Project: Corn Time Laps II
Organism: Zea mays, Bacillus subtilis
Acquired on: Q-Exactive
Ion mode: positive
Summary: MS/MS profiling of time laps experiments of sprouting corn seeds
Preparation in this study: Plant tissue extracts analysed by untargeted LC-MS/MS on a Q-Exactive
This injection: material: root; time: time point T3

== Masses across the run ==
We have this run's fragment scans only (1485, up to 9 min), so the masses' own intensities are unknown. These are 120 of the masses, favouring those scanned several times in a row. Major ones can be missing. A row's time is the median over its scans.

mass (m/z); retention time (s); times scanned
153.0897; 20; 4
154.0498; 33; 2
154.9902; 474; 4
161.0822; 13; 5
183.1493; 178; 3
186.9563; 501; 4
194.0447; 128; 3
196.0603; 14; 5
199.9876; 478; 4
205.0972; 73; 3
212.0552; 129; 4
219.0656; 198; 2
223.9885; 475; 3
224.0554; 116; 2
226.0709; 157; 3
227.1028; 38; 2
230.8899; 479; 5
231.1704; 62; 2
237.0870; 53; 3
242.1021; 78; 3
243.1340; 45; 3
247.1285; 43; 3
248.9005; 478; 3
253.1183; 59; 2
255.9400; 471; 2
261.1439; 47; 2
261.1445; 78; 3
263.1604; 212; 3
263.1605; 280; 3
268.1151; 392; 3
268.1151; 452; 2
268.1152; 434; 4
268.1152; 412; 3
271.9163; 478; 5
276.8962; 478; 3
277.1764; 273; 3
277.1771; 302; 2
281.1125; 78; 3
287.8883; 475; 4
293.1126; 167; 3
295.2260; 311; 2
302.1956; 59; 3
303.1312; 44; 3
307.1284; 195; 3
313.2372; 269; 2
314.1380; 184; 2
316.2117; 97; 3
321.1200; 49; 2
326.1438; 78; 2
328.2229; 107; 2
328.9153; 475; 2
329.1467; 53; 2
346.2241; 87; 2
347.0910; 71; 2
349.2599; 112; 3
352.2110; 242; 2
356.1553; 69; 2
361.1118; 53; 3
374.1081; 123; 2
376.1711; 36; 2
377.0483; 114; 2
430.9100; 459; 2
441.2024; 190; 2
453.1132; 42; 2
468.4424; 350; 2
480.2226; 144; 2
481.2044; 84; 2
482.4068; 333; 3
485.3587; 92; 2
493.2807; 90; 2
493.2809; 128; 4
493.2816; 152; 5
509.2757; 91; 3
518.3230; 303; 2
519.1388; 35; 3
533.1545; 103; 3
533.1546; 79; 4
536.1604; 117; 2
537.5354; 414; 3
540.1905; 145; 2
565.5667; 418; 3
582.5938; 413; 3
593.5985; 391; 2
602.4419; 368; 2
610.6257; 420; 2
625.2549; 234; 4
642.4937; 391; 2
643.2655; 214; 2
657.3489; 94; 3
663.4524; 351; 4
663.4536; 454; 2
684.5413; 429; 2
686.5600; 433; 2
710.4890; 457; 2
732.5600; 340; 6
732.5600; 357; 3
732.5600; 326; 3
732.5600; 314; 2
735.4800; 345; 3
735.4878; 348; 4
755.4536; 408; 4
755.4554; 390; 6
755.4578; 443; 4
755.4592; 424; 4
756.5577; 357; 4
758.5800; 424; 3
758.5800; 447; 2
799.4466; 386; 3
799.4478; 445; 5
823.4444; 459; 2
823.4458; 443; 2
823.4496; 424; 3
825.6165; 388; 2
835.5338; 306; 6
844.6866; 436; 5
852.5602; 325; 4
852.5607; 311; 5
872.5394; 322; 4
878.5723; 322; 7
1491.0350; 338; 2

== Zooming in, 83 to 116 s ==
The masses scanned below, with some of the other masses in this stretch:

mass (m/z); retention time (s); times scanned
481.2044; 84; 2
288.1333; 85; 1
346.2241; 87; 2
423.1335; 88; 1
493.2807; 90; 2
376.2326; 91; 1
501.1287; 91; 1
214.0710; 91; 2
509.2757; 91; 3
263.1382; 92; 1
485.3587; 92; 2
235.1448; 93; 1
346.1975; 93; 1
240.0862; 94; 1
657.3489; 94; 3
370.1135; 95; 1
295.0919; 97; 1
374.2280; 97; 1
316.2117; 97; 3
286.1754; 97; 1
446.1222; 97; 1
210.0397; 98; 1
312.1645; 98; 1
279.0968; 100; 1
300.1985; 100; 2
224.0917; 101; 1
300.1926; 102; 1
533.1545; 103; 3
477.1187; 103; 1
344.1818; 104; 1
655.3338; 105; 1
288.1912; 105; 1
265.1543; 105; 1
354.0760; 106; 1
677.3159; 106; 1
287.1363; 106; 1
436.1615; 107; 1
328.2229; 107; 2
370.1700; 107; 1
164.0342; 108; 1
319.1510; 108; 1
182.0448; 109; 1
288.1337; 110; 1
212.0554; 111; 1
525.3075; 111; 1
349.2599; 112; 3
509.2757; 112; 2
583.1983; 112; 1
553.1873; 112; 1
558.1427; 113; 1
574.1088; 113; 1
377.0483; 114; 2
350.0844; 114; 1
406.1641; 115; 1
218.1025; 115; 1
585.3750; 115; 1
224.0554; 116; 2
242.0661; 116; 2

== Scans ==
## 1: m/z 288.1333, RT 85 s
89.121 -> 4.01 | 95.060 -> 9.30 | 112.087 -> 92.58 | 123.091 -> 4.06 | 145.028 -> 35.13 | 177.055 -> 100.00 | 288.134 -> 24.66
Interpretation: The ion is C15H18N3O3+. Confidence 0.99.
Fragment ions: 95.060 C5H7N2+; 112.087 C5H10N3+; 123.091 C7H11N2+; 145.028 C9H5O2+; 177.055 C10H9O3+; 288.134 C15H18N3O3+ (precursor)

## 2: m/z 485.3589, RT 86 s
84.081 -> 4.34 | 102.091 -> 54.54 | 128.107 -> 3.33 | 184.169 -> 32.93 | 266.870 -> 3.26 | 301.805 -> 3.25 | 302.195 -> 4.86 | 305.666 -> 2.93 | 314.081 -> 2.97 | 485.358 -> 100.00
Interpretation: C26H49N2O6+; most likely C26H48N2O6 as [M+H]+. No structure assigned. Confidence 0.96.
Fragment ions: 84.081 C5H10N+; 102.091 C5H12NO+; 128.107 C7H14NO+; 184.169 C11H22NO+; 302.195 C15H28NO5+; 485.358 C26H49N2O6+ (precursor)
Structure candidates for C26H48N2O6 [M+H]+, most likely first: CC1(C)CC(OC(=O)CCC(=O)OC2CC(C)(C)N(CCO)C(C)(C)C2)CC(C)(C)N1CCO (0.49); CCON1C(C)(C)CC(OC(=O)CCC(=O)OC2CC(C)(C)N(OCC)C(C)(C)C2)CC1(C)C (0.05); not listed (0.46)

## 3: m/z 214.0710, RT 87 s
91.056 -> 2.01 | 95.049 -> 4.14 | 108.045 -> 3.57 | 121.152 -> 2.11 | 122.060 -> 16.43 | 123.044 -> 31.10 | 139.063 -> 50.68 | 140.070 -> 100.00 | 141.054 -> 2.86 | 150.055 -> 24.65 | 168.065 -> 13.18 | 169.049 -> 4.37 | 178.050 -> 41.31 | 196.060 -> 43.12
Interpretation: C9H12NO5+; most likely C9H11NO5 as [M+H]+. No structure assigned. Confidence 1.00.
Fragment ions: 95.049 C6H7O+; 122.060 C7H8NO+ (loss of C2H4O4); 123.044 C7H7O2+ (loss of C2H5NO3); 139.063 C7H9NO2+•; 140.070 C7H10NO2+ (loss of C2H2O3); 150.055 C8H8NO2+ (loss of CH2O2 + H2O); 168.065 C8H10NO3+ (loss of CH2O2); 169.049 C8H9O4+ (loss of CH3NO); 178.050 C9H8NO3+ (loss of 2 H2O); 196.060 C9H10NO4+ (loss of H2O)

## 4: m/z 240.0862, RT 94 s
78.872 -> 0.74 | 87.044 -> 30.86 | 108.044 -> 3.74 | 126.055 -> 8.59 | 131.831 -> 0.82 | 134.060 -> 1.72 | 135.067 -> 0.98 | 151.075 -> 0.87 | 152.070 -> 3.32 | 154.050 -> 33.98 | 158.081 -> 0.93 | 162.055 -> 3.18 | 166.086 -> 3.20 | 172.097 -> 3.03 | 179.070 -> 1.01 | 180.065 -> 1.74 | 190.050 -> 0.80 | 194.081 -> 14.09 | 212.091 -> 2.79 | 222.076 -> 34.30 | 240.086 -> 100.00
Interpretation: C11H14NO5+; most likely C11H13NO5 as [M+H]+. No structure assigned. Confidence 0.86.
Fragment ions: 87.044 C4H7O2+; 108.044 C6H6NO+; 126.055 C6H8NO2+; 134.060 C8H8NO+; 152.070 C8H10NO2+ (loss of C3H4O3); 154.050 C7H8NO3+ (loss of C4H6O2); 162.055 C9H8NO2+ (loss of C2H6O3); 166.086 C9H12NO2+ (loss of C2H2O3); 180.065 C9H10NO3+ (loss of C2H4O2); 194.081 C10H12NO3+ (loss of CH2O2); 212.091 C10H14NO4+ (loss of CO); 222.076 C11H12NO4+ (loss of H2O); 240.086 C11H14NO5+ (precursor)

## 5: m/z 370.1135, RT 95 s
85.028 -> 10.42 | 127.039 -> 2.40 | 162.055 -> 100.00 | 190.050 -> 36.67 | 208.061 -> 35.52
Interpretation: The ion is C16H20NO9+. Confidence 1.00.
Fragment ions: 85.028 C4H5O2+; 162.055 C9H8NO2+; 190.050 C10H8NO3+; 208.061 C10H10NO4+

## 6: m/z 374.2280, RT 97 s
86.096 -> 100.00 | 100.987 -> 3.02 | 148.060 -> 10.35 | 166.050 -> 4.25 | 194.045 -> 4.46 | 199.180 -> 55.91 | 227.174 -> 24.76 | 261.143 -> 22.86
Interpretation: C17H32N3O6+; most likely C17H31N3O6 as [M+H]+. No structure assigned. Confidence 1.00.
Fragment ions: 86.096 C5H12N+; 148.060 C5H10NO4+; 166.050 C8H8NO3+; 194.045 C9H8NO4+; 199.180 C11H23N2O+; 227.174 C12H23N2O2+; 261.143 C11H21N2O5+
Structure candidates for C17H31N3O6 [M+H]+, most likely first: Ile-Ile-Glu, CCC(C)C(N)C(=O)NC(C(=O)NC(CCC(=O)O)C(=O)O)C(C)CC (0.06); Leu-Leu-Glu, CC(C)CC(N)C(=O)NC(CC(C)C)C(=O)NC(CCC(=O)O)C(=O)O (0.06); Ile-Leu-Glu, CCC(C)C(N)C(=O)NC(CC(C)C)C(=O)NC(CCC(=O)O)C(=O)O (0.05); not listed (0.83)

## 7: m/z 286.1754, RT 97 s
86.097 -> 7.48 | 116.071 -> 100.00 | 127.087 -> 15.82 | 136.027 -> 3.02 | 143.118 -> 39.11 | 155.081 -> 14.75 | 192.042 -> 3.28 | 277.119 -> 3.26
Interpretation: C13H24N3O4+; most likely C13H23N3O4 as [M+H]+. No structure assigned. Confidence 0.93. Likely class: Carboxylic acids and derivatives.
Fragment ions: 86.097 C5H12N+; 116.071 C5H10NO2+; 127.087 C6H11N2O+; 143.118 C7H15N2O+; 155.081 C7H11N2O2+
Structure candidates for C13H23N3O4 [M+H]+, most likely first: Ala-Val-Pro, CC(N)C(=O)NC(C(=O)N1CCCC1C(=O)O)C(C)C (0.51); Val-Ala-Pro, CC(NC(=O)C(N)C(C)C)C(=O)N1CCCC1C(=O)O (0.04); CC(C)CC(N)C(=O)NCC(=O)N1CCCC1C(=O)O (0.04); not listed (0.41)

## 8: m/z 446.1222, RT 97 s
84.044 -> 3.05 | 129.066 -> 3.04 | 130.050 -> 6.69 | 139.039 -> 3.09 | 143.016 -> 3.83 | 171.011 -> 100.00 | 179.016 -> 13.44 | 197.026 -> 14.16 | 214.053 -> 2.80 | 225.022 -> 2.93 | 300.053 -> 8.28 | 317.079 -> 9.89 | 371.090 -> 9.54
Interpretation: C17H24N3O9S+; most likely C17H23N3O9S as [M+H]+. No structure assigned. Confidence 1.00. Likely class: Carboxylic acids and derivatives.
Fragment ions: 130.050 C5H8NO3+; 171.011 C7H7O3S+; 179.016 C9H7O2S+; 197.026 C9H9O3S+; 300.053 C12H14NO6S+; 317.079 C12H17N2O6S+; 371.090 C15H19N2O7S+ (loss of C2H5NO2)
Structure candidates for C17H23N3O9S [M+H]+, most likely first: COc1cc(O)cc(SCC(NC(=O)CCC(N)C(=O)O)C(=O)NCC(=O)O)c1O (0.07); Cc1c(O)cc(O)c(O)c1SCC(NC(=O)CCC(N)C(=O)O)C(=O)NCC(=O)O (in silico) (0.04); Cc1cc(O)c(O)c(O)c1SCC(NC(=O)CCC(N)C(=O)O)C(=O)NCC(=O)O (in silico) (0.04); Cc1c(SCC(NC(=O)CCC(N)C(=O)O)C(=O)NCC(=O)O)cc(O)c(O)c1O (in silico) (0.03); not listed (0.82)

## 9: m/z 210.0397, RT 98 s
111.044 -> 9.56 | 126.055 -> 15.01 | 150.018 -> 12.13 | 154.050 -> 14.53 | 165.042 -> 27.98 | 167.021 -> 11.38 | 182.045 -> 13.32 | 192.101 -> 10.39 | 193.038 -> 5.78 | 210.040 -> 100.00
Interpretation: C9H8NO5+; most likely C9H7NO5 as [M+H]+. No structure assigned. Confidence 0.74.
Fragment ions: 111.044 C6H7O2+ (loss of C3HNO3); 126.055 C6H8NO2+ (loss of C3O3); 150.018 C7H4NO3+ (loss of C2H4O2); 154.050 C7H8NO3+ (loss of C2O2); 165.042 C8H7NO3+•; 167.021 C7H5NO4+•; 182.045 C8H8NO4+ (loss of CO); 193.038 C9H7NO4+•; 210.040 C9H8NO5+ (precursor)

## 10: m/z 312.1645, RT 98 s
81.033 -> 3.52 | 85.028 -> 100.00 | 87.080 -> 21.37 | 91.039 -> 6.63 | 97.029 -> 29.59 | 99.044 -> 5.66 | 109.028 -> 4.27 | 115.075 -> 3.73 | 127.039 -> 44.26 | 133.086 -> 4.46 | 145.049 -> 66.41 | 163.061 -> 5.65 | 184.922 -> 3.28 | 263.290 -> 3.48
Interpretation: C12H26NO8+; most likely C12H22O8 as [M+NH4]+. No structure assigned. Confidence 1.00.
Fragment ions: 85.028 C4H5O2+; 87.080 C5H11O+; 91.039 C3H7O3+; 97.029 C5H5O2+; 99.044 C5H7O2+; 109.028 C6H5O2+; 127.039 C6H7O3+; 133.086 C6H13O3+; 145.049 C6H9O4+; 163.061 C6H11O5+

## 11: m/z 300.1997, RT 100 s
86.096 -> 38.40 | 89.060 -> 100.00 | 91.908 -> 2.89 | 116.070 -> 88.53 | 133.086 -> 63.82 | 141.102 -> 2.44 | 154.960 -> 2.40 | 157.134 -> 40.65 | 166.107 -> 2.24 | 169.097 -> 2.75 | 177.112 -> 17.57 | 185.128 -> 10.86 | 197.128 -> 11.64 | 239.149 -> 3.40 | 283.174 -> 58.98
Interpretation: The ion is C12H30NO7+. Confidence 1.00.
Fragment ions: 89.060 C4H9O2+; 133.086 C6H13O3+; 283.174 C12H27O7+ (loss of NH3)

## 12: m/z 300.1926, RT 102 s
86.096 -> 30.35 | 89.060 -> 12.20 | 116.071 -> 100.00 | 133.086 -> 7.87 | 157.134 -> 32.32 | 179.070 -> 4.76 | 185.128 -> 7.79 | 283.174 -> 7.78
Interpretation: C14H26N3O4+; most likely C14H25N3O4 as [M+H]+. No structure assigned. Confidence 0.98. Likely class: Carboxylic acids and derivatives.
Fragment ions: 86.096 C5H12N+; 116.071 C5H10NO2+; 157.134 C8H17N2O+; 185.128 C9H17N2O2+
Structure candidates for C14H25N3O4 [M+H]+, most likely first: Ala-Ile-Pro, CCC(C)C(NC(=O)C(C)N)C(=O)N1CCCC1C(=O)O (0.11); Ala-Leu-Pro, CC(C)CC(NC(=O)C(C)N)C(=O)N1CCCC1C(=O)O (0.09); not listed (0.80)

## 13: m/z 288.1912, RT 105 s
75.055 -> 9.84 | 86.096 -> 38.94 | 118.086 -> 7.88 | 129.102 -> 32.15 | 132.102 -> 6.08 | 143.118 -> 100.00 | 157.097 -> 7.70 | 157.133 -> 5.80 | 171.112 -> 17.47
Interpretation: C13H26N3O4+; most likely C13H25N3O4 as [M+H]+. No structure assigned. Confidence 0.98.
Fragment ions: 75.055 C2H7N2O+; 86.096 C5H12N+; 118.086 C5H12NO2+; 129.102 C6H13N2O+; 132.102 C6H14NO2+; 143.118 C7H15N2O+; 157.097 C7H13N2O2+; 157.133 C8H17N2O+; 171.112 C8H15N2O2+
Structure candidates for C13H25N3O4 [M+H]+, most likely first: Gly-Ile-Val, CCC(C)C(NC(=O)CN)C(=O)NC(C(=O)O)C(C)C (0.23); Gly-Leu-Val, CC(C)CC(NC(=O)CN)C(=O)NC(C(=O)O)C(C)C (0.07); not listed (0.70)

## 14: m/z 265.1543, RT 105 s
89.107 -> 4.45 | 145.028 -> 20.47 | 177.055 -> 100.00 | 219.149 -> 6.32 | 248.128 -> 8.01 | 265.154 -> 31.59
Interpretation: Feruloylputrescine, COc1cc(C=CC(=O)NCCCCN)ccc1O; C14H20N2O3, [M+H]+. No standard was run. Confidence 0.99. Likely class: Cinnamic acids and derivatives.
Fragment ions: 89.107 C4H13N2+; 145.028 C9H5O2+; 177.055 C10H9O3+ feruloyl acylium; 219.149 C13H19N2O+ (loss of CH2O2); 248.128 C14H18NO3+ (loss of NH3); 265.154 C14H21N2O3+ (precursor)
Structure candidates for C14H20N2O3 [M+H]+, most likely first: Feruloylputrescine, COc1cc(C=CC(=O)NCCCCN)ccc1O (0.99); not listed (0.01)

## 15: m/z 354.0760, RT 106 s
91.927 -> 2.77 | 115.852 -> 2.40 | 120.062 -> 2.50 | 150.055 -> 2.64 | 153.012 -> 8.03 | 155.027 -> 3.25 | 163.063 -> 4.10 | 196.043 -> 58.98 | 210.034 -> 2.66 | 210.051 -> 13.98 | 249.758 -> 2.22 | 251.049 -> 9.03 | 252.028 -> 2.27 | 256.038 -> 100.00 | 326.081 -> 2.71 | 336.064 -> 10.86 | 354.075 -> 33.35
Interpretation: Ranked ion formulas (unconfirmed): C14H16N3O6S+ 0.41. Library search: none.

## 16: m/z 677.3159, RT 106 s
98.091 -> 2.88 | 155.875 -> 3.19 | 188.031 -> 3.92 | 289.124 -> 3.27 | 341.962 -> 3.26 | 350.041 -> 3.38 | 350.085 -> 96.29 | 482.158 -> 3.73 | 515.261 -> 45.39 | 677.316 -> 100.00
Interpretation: C34H46N4NaO9+; most likely C34H46N4O9 as [M+Na]+. No structure assigned. Another ion of the same compound would help confirm this. Confidence 0.83.
Fragment ions: 188.031 C8H7NNaO3+; 350.085 C14H17NNaO8+; 677.316 C34H46N4NaO9+ (precursor)

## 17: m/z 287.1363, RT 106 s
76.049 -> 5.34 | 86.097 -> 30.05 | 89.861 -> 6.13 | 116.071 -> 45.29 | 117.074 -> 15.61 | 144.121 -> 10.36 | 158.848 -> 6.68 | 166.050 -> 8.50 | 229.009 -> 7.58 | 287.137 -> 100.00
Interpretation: Elutes with scan 14, and together they fit one molecule, C14H20N2O3, as [M+H]+ there and [M+Na]+ here. From this scan alone: [M+Na]+ of C14H20N2O3; best candidate, uncertain: Propacetamol, CCN(CC)CC(=O)Oc1ccc(NC(C)=O)cc1. Confidence 0.65.
Fragment ions: 86.097 C5H12N+; 116.071 C5H10NO2+; 166.050 C8H8NO3+; 287.137 C14H20N2NaO3+ (precursor)
Structure candidates for C14H20N2O3 [M+Na]+, most likely first: Propacetamol, CCN(CC)CC(=O)Oc1ccc(NC(C)=O)cc1 (0.65); CC(=O)Nc1ccc(C(=O)OCCCN(C)C)cc1 (in silico) (0.03); not listed (0.32)

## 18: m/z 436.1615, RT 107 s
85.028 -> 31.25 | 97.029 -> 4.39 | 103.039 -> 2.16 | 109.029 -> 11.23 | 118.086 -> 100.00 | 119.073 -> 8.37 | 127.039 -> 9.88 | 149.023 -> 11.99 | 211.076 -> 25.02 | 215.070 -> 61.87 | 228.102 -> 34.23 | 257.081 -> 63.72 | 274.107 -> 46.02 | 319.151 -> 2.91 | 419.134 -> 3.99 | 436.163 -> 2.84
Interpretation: C21H26NO9+; most likely C21H25NO9 as [M+H]+. No structure assigned. Confidence 0.98.
Fragment ions: 85.028 C4H5O2+; 97.029 C5H5O2+; 109.029 C6H5O2+; 118.086 C5H12NO2+; 127.039 C6H7O3+; 149.023 C8H5O3+; 211.076 C14H11O2+; 215.070 C13H11O3+; 228.102 C14H14NO2+; 257.081 C15H13O4+; 274.107 C15H16NO4+; 436.163 C21H26NO9+ (precursor)
Structure candidates for C21H25NO9 [M+H]+, most likely first: NC(Cc1ccc(Oc2ccc(OC3OC(CO)C(O)C(O)C3O)cc2)cc1)C(=O)O (in silico) (0.15); not listed (0.85)

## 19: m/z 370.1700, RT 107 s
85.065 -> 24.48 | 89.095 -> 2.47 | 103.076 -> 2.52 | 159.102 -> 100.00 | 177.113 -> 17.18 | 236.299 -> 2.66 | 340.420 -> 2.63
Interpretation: C14H28NO10+; most likely C14H24O10 as [M+NH4]+. No structure assigned. Confidence 0.97.
Fragment ions: 85.065 C5H9O+; 159.102 C8H15O3+; 177.113 C8H17O4+

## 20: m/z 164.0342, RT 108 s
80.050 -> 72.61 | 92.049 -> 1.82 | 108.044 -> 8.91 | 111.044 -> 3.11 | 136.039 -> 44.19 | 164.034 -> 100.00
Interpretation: The ion is C8H6NO3+. Confidence 1.00.
Fragment ions: 80.050 C5H6N+ (loss of C3O3); 108.044 C6H6NO+ (loss of C2O2); 136.039 C7H6NO2+ (loss of CO); 164.034 C8H6NO3+ (precursor)

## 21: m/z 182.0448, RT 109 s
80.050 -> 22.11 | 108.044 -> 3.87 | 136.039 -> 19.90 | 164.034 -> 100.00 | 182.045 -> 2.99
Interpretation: C8H8NO4+; most likely C8H7NO4 as [M+H]+. No structure assigned. Confidence 1.00.
Fragment ions: 80.050 C5H6N+; 136.039 C7H6NO2+ (loss of CH2O2); 164.034 C8H6NO3+ (loss of H2O); 182.045 C8H8NO4+ (precursor)
Structure candidates for C8H7NO4 [M+H]+, most likely first: 4-aminophthalic acid, Nc1ccc(C(=O)O)c(C(=O)O)c1 (0.15); DIBOA, O=C1C(O)Oc2ccccc2N1O (0.14); not listed (0.71)

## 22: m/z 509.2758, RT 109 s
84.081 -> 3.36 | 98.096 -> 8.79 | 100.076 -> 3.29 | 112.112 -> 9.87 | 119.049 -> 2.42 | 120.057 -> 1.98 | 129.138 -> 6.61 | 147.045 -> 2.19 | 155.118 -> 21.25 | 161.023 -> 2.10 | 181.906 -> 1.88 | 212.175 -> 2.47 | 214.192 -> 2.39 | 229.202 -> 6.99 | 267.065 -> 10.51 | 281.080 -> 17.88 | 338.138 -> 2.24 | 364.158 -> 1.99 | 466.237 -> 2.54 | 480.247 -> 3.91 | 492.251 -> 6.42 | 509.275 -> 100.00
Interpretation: C28H37N4O5+; most likely C28H36N4O5 as [M+H]+. No structure assigned. Confidence 0.97.
Fragment ions: 84.081 C5H10N+; 98.096 C6H12N+; 100.076 C5H10NO+; 112.112 C7H14N+; 119.049 C8H7O+; 129.138 C7H17N2+; 147.045 C9H7O2+; 155.118 C8H15N2O+; 161.023 C9H5O3+; 212.175 C11H22N3O+; 214.192 C11H24N3O+; 229.202 C11H25N4O+; 267.065 C16H11O4+; 281.080 C17H13O4+; 338.138 C20H20NO4+; 480.247 C27H34N3O5+ (loss of CH3N); 492.251 C28H34N3O5+ (loss of NH3); 509.275 C28H37N4O5+ (precursor)

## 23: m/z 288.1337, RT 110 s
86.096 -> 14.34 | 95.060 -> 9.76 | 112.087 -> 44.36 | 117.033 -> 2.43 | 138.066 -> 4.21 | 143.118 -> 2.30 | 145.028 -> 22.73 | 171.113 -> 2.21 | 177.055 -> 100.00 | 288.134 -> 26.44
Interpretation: The ion is C15H18N3O3+. Confidence 0.99.
Fragment ions: 86.096 C5H12N+; 95.060 C5H7N2+; 112.087 C5H10N3+; 138.066 C6H8N3O+; 145.028 C9H5O2+; 177.055 C10H9O3+; 288.134 C15H18N3O3+ (precursor)

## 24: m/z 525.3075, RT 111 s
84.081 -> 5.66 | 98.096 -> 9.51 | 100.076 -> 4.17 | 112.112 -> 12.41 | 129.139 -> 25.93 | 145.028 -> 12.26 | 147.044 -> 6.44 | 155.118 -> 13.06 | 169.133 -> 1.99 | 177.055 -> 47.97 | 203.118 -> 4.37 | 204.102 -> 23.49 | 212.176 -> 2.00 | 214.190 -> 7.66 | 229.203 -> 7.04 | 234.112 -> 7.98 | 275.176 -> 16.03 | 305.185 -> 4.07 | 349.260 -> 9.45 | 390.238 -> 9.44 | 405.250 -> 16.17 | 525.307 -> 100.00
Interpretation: C29H41N4O5+; most likely C29H40N4O5 as [M+H]+. No structure assigned. Confidence 0.99.
Fragment ions: 84.081 C5H10N+; 98.096 C6H12N+; 100.076 C5H10NO+; 112.112 C7H14N+; 129.139 C7H17N2+; 145.028 C9H5O2+; 147.044 C9H7O2+; 155.118 C8H15N2O+; 169.133 C9H17N2O+; 177.055 C10H9O3+; 203.118 C12H15N2O+; 204.102 C12H14NO2+; 212.176 C11H22N3O+; 229.203 C11H25N4O+; 234.112 C13H16NO3+; 275.176 C16H23N2O2+; 305.185 C17H25N2O3+; 349.260 C19H33N4O2+; 390.238 C21H32N3O4+; 405.250 C21H33N4O4+; 525.307 C29H41N4O5+ (precursor)
Structure candidates for C29H40N4O5 [M+H]+, most likely first: COc1cc(C=CC(=O)N(CCCNCCCCNCCCN)C(=O)C=Cc2ccc(O)cc2)ccc1O (0.16); COc1cc(C=CC(=O)N2CCCCNCCCNC(c3ccc(O)cc3)CC(=O)NCCC2)ccc1O (in silico) (0.09); not listed (0.75)

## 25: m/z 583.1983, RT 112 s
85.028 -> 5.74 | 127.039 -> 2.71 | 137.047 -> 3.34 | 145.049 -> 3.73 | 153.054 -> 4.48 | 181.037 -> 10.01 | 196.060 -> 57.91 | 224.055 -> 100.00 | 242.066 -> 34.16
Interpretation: C22H35N2O16+; most likely C22H31NO16 as [M+NH4]+. No structure assigned. Confidence 0.99.
Fragment ions: 85.028 C4H5O2+; 153.054 C8H9O3+; 181.037 C8H7NO4+•; 196.060 C9H10NO4+; 224.055 C10H10NO5+; 242.066 C10H12NO6+

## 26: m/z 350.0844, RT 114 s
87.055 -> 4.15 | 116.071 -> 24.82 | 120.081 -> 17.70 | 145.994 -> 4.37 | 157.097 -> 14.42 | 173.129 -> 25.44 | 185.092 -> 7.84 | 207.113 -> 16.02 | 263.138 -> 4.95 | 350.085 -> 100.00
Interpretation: The ion is C14H17NNaO8+. Another ion of the same compound would help confirm this.

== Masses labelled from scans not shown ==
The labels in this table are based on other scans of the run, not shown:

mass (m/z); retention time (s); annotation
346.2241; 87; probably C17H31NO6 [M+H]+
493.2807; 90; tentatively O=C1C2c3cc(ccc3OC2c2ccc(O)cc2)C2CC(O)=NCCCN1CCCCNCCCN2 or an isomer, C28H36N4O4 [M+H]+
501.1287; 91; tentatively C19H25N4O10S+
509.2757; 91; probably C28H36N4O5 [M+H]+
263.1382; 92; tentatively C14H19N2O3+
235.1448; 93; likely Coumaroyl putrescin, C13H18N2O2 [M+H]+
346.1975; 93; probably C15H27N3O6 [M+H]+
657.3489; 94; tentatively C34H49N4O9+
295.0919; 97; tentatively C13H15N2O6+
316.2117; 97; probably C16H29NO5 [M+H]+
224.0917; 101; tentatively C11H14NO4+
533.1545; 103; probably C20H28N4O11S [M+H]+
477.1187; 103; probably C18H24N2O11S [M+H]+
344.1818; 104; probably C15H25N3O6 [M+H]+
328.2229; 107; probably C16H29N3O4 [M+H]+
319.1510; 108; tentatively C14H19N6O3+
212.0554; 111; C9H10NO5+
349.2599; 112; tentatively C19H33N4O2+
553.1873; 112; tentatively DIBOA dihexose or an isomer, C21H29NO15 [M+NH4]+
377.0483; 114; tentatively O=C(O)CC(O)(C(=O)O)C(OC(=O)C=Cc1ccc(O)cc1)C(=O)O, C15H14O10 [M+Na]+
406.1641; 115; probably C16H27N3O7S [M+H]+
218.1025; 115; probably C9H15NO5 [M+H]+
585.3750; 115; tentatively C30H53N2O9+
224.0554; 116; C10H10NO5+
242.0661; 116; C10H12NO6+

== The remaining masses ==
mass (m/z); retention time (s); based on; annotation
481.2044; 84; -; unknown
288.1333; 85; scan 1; C15H18N3O3+
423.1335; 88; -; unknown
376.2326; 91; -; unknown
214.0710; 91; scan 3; probably C9H11NO5 [M+H]+
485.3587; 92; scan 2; probably C26H48N2O6 [M+H]+
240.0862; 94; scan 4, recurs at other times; probably C11H13NO5 [M+H]+ (perhaps background, or a peak's tail)
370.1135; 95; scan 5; C16H20NO9+
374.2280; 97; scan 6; probably C17H31N3O6 [M+H]+
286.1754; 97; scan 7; probably C13H23N3O4 [M+H]+
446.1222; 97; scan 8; probably C17H23N3O9S [M+H]+
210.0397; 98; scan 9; probably C9H7NO5 [M+H]+
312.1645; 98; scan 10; probably C12H22O8 [M+NH4]+
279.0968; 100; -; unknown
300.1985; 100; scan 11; C12H30NO7+
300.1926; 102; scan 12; probably C14H25N3O4 [M+H]+
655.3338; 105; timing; probably [M+H]+ of the molecule that gives 677.3159 (C34H46N4O9)
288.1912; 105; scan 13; probably C13H25N3O4 [M+H]+
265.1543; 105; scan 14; Feruloylputrescine, C14H20N2O3 [M+H]+
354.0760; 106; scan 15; unknown
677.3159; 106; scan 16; probably C34H46N4O9 [M+Na]+
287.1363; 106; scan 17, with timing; tentatively Propacetamol, C14H20N2O3 [M+Na]+, though it may just be [M+Na]+ of the molecule that gives 265.1543 (Feruloylputrescine)
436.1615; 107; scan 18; probably C21H25NO9 [M+H]+
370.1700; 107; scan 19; probably C14H24O10 [M+NH4]+
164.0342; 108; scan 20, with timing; probably [M+H-H2O]+ of the molecule that gives 182.0448 (C8H7NO4)
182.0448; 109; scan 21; probably C8H7NO4 [M+H]+
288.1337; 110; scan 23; C15H18N3O3+
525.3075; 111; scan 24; probably C29H40N4O5 [M+H]+
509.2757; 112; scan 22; probably C28H36N4O5 [M+H]+
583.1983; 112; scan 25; probably C22H31NO16 [M+NH4]+
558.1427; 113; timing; probably [M+Na]+ of the molecule that gives 553.1873 (tentatively DIBOA dihexose or an isomer)
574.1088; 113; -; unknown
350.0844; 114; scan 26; probably C14H17NNaO8+

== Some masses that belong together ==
- At 106 s, 2 masses probably come from one molecule, C34H46N4O9: 677.3159 [M+Na]+ and 655.3338 [M+H]+.
- At 109 s, 2 masses probably come from one molecule, C8H7NO4: 182.0448 [M+H]+ and 164.0342 [M+H-H2O]+.
- At 112 s, 2 masses probably come from one molecule, tentatively DIBOA dihexose or an isomer (C21H29NO15): 553.1873 [M+NH4]+ and 558.1427 [M+Na]+.